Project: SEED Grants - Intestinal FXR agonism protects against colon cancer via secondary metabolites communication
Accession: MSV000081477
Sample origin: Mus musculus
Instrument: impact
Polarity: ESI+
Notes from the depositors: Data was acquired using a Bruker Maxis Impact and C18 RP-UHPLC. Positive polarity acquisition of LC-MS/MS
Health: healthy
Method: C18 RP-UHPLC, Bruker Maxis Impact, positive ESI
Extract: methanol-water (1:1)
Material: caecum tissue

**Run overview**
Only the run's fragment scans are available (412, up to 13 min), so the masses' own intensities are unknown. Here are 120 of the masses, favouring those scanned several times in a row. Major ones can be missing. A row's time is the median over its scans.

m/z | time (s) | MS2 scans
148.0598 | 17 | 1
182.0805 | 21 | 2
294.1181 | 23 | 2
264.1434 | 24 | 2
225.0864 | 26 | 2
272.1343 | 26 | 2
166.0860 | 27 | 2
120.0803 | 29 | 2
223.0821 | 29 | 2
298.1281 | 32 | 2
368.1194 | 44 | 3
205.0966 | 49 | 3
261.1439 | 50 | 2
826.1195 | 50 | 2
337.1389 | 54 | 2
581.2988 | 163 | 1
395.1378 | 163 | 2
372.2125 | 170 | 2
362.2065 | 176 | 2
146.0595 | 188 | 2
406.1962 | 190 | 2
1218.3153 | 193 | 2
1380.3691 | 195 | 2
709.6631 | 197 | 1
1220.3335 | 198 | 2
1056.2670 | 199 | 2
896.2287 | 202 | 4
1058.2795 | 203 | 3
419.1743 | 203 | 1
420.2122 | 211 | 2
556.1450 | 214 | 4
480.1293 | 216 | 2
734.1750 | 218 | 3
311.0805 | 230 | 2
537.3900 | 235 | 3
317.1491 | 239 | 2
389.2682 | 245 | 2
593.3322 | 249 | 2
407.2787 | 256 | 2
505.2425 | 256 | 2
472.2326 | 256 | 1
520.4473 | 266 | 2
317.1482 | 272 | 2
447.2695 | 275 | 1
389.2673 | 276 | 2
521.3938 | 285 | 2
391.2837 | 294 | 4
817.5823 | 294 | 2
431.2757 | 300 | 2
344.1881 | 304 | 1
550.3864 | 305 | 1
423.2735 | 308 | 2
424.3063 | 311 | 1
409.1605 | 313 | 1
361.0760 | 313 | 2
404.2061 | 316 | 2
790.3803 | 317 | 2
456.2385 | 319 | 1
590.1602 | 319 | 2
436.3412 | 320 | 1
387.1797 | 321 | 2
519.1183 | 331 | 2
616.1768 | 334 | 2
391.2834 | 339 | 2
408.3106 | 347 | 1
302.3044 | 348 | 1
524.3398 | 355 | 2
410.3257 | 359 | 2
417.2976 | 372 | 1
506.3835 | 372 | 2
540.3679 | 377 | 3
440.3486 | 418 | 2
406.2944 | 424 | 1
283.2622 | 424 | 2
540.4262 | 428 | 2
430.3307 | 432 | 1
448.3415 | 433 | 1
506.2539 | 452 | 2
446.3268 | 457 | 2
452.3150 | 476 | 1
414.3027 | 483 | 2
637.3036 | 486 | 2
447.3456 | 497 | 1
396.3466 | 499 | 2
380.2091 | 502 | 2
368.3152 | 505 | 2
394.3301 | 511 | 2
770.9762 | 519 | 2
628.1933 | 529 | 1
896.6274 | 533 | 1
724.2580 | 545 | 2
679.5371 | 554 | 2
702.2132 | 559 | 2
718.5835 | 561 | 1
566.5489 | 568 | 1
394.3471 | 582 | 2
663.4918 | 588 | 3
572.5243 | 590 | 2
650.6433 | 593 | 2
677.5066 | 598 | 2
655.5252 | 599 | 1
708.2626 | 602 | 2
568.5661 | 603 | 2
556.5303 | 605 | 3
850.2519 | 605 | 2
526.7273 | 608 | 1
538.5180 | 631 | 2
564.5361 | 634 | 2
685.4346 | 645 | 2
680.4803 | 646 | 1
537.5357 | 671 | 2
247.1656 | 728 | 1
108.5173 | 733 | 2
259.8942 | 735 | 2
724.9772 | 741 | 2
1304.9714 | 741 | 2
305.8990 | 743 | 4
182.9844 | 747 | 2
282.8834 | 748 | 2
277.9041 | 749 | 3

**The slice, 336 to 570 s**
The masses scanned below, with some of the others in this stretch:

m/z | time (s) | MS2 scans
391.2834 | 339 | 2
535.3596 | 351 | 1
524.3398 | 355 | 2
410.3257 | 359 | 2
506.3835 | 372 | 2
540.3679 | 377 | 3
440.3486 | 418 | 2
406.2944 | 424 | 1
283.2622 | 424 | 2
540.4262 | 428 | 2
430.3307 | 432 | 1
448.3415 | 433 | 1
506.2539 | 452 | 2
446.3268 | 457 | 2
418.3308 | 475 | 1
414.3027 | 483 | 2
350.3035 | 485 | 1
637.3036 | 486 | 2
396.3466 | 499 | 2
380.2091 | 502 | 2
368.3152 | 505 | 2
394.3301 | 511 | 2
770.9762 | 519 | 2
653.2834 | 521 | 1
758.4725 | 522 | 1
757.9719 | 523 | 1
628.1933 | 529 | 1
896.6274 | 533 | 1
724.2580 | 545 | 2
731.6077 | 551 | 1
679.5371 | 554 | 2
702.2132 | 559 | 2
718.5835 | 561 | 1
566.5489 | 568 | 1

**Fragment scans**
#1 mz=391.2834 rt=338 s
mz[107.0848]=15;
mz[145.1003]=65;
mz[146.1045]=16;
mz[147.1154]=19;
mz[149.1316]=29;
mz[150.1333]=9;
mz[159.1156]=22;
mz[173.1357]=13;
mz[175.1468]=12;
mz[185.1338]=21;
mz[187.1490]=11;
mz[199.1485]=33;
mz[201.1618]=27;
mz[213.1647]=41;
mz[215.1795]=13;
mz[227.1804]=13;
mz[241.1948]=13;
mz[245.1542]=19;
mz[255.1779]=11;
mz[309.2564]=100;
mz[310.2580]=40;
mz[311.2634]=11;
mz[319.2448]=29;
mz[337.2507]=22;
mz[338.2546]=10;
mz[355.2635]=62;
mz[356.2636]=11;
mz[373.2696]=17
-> Tentative: 12-Ketolithocholic acid (C24H38O4, [M+H]+), CC(CCC(=O)O)C1CCC2C3CCC4CC(O)CCC4(C)C3CC(=O)C12C, or a close isomer.
Annotated peaks: 107.0848 C8H11+; 145.1003 C11H13+; 147.1154 C11H15+; 149.1316 C11H17+; 159.1156 C12H15+; 175.1468 C13H19+; 199.1485 C15H19+; 201.1618 C15H21+; 215.1795 C16H23+; 241.1948 C18H25+; 245.1542 C16H21O2+; 309.2564 C23H33+; 337.2507 C24H33O+ (3 H2O lost); 355.2635 C24H35O2+ (2 H2O lost)

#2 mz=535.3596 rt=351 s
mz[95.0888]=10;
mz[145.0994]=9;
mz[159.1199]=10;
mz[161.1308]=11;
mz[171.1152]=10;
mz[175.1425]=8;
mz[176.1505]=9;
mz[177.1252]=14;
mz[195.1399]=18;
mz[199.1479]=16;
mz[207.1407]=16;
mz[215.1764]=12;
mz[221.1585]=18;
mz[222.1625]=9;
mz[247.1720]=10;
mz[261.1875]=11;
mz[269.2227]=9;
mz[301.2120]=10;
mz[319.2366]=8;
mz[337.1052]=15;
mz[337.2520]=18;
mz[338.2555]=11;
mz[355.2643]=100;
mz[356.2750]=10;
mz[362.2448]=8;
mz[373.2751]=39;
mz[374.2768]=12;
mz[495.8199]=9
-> Ion formula probably C31H51O7+.

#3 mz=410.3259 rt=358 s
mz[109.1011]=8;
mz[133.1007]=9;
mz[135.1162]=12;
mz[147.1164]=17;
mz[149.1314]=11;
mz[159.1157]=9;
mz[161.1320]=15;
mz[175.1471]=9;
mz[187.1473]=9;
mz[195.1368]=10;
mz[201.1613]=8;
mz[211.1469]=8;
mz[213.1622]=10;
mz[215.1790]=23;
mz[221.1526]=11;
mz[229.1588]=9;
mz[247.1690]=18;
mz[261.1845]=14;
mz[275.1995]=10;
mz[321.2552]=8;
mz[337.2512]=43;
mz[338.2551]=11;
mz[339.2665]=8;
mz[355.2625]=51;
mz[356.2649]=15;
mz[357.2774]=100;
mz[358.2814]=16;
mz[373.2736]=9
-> Deoxycholic acid, CC(CCC(=O)O)C1CCC2C3CCC4CC(O)CCC4(C)C3CC(O)C12C or a close isomer (C24H40O4, [M+NH4]+). Class: Steroids and steroid derivatives.
Annotated peaks: 109.1011 C8H13+; 133.1007 C10H13+; 135.1162 C10H15+; 147.1164 C11H15+; 149.1314 C11H17+; 159.1157 C12H15+; 161.1320 C12H17+; 175.1471 C13H19+; 187.1473 C14H19+; 195.1368 C12H19O2+; 211.1469 C16H19+; 213.1622 C16H21+; 215.1790 C16H23+; 221.1526 C14H21O2+; 321.2552 C24H33+; 339.2665 C24H35O+; 357.2774 C24H37O2+ (2 H2O + NH3 lost)
Ranked candidates for C24H40O4 [M+NH4]+: Deoxycholic acid, CC(CCC(=O)O)C1CCC2C3CCC4CC(O)CCC4(C)C3CC(O)C12C 15%; Hyodeoxycholic acid, CC(CCC(=O)O)C1CCC2C3CC(O)C4CC(O)CCC4(C)C3CCC12C 11%; ChenoDeoxyCholic acid, CC(CCC(=O)O)C1CCC2C3C(O)CC4CC(O)CCC4(C)C3CCC12C 7%; CC1CCC2(C)C(C1)CC(O)C1C3CCC(C(C)CCC(=O)O)C3C(O)CC12 6%; CC(CCC(=O)O)C1CCC2C3CCC4CC(O)CCC4(C)C3C(O)CC12C 4%; other 57%

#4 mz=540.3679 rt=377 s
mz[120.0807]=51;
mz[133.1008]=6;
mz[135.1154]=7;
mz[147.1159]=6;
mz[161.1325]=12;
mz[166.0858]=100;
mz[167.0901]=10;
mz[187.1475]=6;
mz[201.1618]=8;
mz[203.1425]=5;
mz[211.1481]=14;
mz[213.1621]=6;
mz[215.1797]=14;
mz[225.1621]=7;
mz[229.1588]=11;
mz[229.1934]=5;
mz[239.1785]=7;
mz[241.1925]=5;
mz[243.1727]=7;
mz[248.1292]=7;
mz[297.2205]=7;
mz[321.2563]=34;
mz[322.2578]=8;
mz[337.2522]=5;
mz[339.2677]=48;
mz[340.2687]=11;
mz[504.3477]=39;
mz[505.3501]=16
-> Neutral formula C33H49NO5 ([M+H]+); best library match Phe-DCA, SMILES CC(CCC(=O)NC(Cc1ccccc1)C(=O)O)C1CCC2C3CCC4CC(O)CCC4(C)C3CC(O)C12C. The isomer Phenylalanine conjugated chenodeoxycholic acid (CC(CCC(=O)NC(Cc1ccccc1)C(=O)O)C1CCC2C3C(O)CC4CC(O)CCC4(C)C3CCC12C) fits about as well.
Annotated peaks: 120.0807 C8H10N+; 133.1008 C10H13+; 135.1154 C10H15+; 147.1159 C11H15+; 161.1325 C12H17+; 166.0858 C9H12NO2+; 187.1475 C14H19+; 201.1618 C15H21+; 203.1425 C14H19O+; 211.1481 C16H19+; 213.1621 C16H21+; 215.1797 C16H23+; 225.1621 C17H21+; 229.1588 C16H21O+; 229.1934 C17H25+; 239.1785 C18H23+; 243.1727 C17H23O+; 297.2205 C21H29O+; 321.2563 C24H33+; 339.2677 C24H35O+; 504.3477 C33H46NO3+ (2 H2O lost)

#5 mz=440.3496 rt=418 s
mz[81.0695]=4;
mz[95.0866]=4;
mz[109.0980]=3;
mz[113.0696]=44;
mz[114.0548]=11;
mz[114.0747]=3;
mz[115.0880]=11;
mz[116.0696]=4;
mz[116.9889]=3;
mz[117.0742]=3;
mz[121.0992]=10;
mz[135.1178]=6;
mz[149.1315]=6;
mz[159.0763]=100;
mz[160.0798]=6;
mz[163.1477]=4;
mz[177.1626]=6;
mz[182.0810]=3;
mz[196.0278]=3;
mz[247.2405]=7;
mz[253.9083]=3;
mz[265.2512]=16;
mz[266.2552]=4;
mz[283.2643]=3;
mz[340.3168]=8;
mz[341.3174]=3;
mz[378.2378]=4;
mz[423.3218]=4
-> Level 3: C24H45N3O4 | [M+H]+ | FA 18:1 amide of citrulline or isomer. The chain is known only by its carbons and double bonds. Compound class: N-acyl amide.
Annotated peaks: 81.0695 C6H9+; 113.0696 C5H9N2O+; 114.0548 C5H8NO2+; 116.0696 C5H10NO2+; 149.1315 C11H17+; 159.0763 C6H11N2O3+; 163.1477 C12H19+; 177.1626 C13H21+; 247.2405 C18H31+; 265.2512 C18H33O+; 423.3218 C24H43N2O4+ (NH3 lost)

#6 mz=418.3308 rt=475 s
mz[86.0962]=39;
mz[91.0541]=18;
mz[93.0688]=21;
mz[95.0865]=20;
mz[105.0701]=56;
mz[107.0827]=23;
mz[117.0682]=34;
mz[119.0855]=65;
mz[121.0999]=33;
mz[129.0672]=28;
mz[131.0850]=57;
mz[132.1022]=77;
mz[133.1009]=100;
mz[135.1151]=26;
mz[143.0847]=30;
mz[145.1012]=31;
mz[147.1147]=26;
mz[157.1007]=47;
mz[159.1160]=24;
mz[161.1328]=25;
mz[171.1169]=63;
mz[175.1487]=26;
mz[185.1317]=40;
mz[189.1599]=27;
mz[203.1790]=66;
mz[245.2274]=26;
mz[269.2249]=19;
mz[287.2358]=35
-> Likely formula C26H43NO3 ([M+H]+, ion C26H44NO3+).
Annotated peaks: 86.0962 C5H12N+; 91.0541 C7H7+; 93.0688 C7H9+; 105.0701 C8H9+; 119.0855 C9H11+; 121.0999 C9H13+; 131.0850 C10H11+; 132.1022 C6H14NO2+; 133.1009 C10H13+; 143.0847 C11H11+; 145.1012 C11H13+; 157.1007 C12H13+; 159.1160 C12H15+; 161.1328 C12H17+; 171.1169 C13H15+; 175.1487 C13H19+; 185.1317 C14H17+; 203.1790 C15H23+; 269.2249 C20H29+; 287.2358 C20H31O+

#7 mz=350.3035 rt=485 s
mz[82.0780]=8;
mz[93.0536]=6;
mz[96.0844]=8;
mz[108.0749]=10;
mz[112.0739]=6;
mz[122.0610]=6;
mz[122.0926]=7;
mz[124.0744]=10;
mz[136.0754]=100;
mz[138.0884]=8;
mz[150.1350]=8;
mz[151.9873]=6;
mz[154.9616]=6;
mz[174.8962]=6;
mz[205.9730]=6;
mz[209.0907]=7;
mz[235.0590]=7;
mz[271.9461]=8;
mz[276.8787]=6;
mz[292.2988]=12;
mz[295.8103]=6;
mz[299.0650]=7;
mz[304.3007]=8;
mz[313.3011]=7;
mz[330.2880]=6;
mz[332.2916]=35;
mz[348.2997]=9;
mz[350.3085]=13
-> The ion is C22H40NO2+.
Annotated peaks: 124.0744 C7H10NO+; 136.0754 C8H10NO+; 292.2988 C20H38N+ (C2H2O2 lost); 304.3007 C21H38N+ (CH2O2 lost); 332.2916 C22H38NO+ (H2O lost)

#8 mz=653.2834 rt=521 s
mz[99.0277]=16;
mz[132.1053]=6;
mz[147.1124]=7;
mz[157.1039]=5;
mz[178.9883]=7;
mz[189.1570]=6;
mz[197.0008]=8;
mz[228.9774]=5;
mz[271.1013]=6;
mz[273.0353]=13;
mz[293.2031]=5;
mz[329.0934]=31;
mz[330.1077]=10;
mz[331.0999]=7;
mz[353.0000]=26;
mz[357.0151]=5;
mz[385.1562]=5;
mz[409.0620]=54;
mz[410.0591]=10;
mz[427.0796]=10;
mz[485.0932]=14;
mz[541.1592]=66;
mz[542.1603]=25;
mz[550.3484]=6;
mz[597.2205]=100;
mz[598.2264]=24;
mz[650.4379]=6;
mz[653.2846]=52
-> Best formula C36H39F3N2O6 as [M+H]+; not identified further.
Annotated peaks: 147.1124 C6H15N2O2+; 178.9883 C4HF2N2O4+; 410.0591 C22H12F2O6+•; 427.0796 C23H14F3O5+; 485.0932 C24H16F3N2O6+; 541.1592 C28H24F3N2O6+; 597.2205 C32H32F3N2O6+ (C4H8 lost); 653.2846 C36H40F3N2O6+ (precursor)

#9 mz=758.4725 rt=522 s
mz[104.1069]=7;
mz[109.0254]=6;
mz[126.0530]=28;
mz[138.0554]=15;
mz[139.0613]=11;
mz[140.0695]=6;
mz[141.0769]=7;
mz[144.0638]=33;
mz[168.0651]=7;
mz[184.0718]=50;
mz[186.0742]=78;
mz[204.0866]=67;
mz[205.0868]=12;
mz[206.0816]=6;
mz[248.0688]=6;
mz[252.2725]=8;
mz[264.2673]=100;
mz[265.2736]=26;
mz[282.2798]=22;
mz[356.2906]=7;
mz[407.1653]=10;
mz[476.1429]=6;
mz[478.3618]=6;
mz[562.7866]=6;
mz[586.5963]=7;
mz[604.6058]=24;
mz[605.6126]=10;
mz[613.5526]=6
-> Formula only (level 4): ion C43H69NO8P+; adduct uncertain.
Annotated peaks: 104.1069 C5H14NO+; 138.0554 C7H8NO2+; 139.0613 C7H9NO2+•; 140.0695 C7H10NO2+; 168.0651 C8H10NO3+; 184.0718 C5H15NO4P+; 186.0742 C8H12NO4+; 204.0866 C8H14NO5+; 206.0816 C11H12NO3+; 264.2673 C18H34N+; 282.2798 C18H36NO+; 476.1429 C23H27NO8P+; 478.3618 C25H53NO5P+

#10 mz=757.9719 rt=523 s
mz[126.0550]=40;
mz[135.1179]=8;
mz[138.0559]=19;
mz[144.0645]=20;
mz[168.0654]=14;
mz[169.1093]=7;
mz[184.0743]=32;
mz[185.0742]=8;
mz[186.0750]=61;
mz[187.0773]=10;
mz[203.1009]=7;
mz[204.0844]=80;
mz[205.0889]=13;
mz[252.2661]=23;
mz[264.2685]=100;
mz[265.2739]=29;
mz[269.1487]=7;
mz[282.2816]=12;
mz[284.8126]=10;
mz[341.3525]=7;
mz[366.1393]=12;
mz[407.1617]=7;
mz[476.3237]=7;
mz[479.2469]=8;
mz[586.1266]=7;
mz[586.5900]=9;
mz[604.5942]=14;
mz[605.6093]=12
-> By mass alone: 168.0654 C8H10NO3+, 144.0645 C6H10NO3+, 126.0550 C6H8NO2+.

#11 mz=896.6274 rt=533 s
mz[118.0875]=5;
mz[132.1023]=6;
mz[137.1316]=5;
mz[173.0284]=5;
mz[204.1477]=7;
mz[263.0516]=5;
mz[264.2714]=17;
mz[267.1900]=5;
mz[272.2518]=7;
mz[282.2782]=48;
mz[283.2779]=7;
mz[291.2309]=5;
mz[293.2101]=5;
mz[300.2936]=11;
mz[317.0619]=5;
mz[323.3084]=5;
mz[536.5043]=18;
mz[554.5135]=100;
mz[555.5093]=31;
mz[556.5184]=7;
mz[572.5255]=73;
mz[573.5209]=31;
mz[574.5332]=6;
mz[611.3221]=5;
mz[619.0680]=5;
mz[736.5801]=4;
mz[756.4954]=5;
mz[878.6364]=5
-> Losses from the precursor: C12H20O10 to 572.5255. By mass alone: 132.1023 C6H14NO2+.

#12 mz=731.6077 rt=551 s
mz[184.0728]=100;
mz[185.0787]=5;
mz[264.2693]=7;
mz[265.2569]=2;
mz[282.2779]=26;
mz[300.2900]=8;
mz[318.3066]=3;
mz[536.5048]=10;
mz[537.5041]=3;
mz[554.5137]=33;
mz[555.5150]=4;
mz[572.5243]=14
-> Fragments are those of a sphingomyelin. Mass fits SM 36:1;O2, C41H83N2O6P, as [M+H]+. Only the total of carbons and double bonds is known.
Annotated peaks: 184.0728 C5H15NO4P+; 264.2693 C18H34N+; 282.2779 C18H36NO+; 300.2900 C18H38NO2+; 536.5048 C34H66NO3+

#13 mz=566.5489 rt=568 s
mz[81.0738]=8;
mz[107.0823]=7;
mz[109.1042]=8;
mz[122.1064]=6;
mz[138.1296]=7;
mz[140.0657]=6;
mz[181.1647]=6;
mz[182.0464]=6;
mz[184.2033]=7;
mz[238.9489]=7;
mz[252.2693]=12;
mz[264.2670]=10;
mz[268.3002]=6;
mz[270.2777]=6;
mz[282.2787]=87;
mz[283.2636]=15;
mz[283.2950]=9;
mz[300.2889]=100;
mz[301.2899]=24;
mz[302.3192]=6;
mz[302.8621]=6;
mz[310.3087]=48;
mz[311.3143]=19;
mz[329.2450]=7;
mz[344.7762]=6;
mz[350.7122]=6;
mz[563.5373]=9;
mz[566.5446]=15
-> The ion is C36H72NO3+.
Annotated peaks: 252.2693 C17H34N+; 264.2670 C18H34N+; 268.3002 C18H38N+; 270.2777 C17H36NO+; 282.2787 C18H36NO+; 283.2636 C18H35O2+; 300.2889 C18H38NO2+; 310.3087 C20H40NO+; 566.5446 C36H72NO3+ (precursor)

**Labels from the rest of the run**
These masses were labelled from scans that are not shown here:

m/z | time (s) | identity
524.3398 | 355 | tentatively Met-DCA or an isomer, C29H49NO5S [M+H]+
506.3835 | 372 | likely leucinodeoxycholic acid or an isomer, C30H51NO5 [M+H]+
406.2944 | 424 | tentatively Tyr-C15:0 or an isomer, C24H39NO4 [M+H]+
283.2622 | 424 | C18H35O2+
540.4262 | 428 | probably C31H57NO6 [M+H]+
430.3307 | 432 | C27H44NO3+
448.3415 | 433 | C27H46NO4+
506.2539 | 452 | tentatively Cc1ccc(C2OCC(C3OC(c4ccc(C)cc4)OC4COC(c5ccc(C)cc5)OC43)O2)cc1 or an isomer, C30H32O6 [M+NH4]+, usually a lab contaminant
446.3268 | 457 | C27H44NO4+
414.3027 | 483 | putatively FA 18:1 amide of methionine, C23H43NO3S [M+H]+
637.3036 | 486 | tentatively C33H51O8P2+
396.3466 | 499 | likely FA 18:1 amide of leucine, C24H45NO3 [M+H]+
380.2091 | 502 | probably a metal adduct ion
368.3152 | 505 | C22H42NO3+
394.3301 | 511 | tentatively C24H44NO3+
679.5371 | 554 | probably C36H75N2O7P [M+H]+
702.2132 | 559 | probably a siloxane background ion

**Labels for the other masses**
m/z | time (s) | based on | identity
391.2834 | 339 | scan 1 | tentatively 12-Ketolithocholic acid or an isomer, C24H38O4 [M+H]+
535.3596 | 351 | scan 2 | tentatively C31H51O7+
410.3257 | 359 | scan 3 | Deoxycholic acid or an isomer, C24H40O4 [M+NH4]+
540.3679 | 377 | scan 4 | putatively Phe-DCA or an isomer, C33H49NO5 [M+H]+
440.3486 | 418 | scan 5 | tentatively FA 18:1 amide of citrulline or an isomer, C24H45N3O4 [M+H]+
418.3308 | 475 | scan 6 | probably C26H43NO3 [M+H]+
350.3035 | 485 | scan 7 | C22H40NO2+
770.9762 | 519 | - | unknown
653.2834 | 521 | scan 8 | probably C36H39F3N2O6 [M+H]+
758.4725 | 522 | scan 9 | C43H69NO8P+
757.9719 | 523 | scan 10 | unknown
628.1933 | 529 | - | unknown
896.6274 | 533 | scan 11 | unknown
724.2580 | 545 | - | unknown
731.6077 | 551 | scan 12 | SM 36:1;O2, C41H83N2O6P [M+H]+
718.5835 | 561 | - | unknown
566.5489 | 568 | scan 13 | C36H72NO3+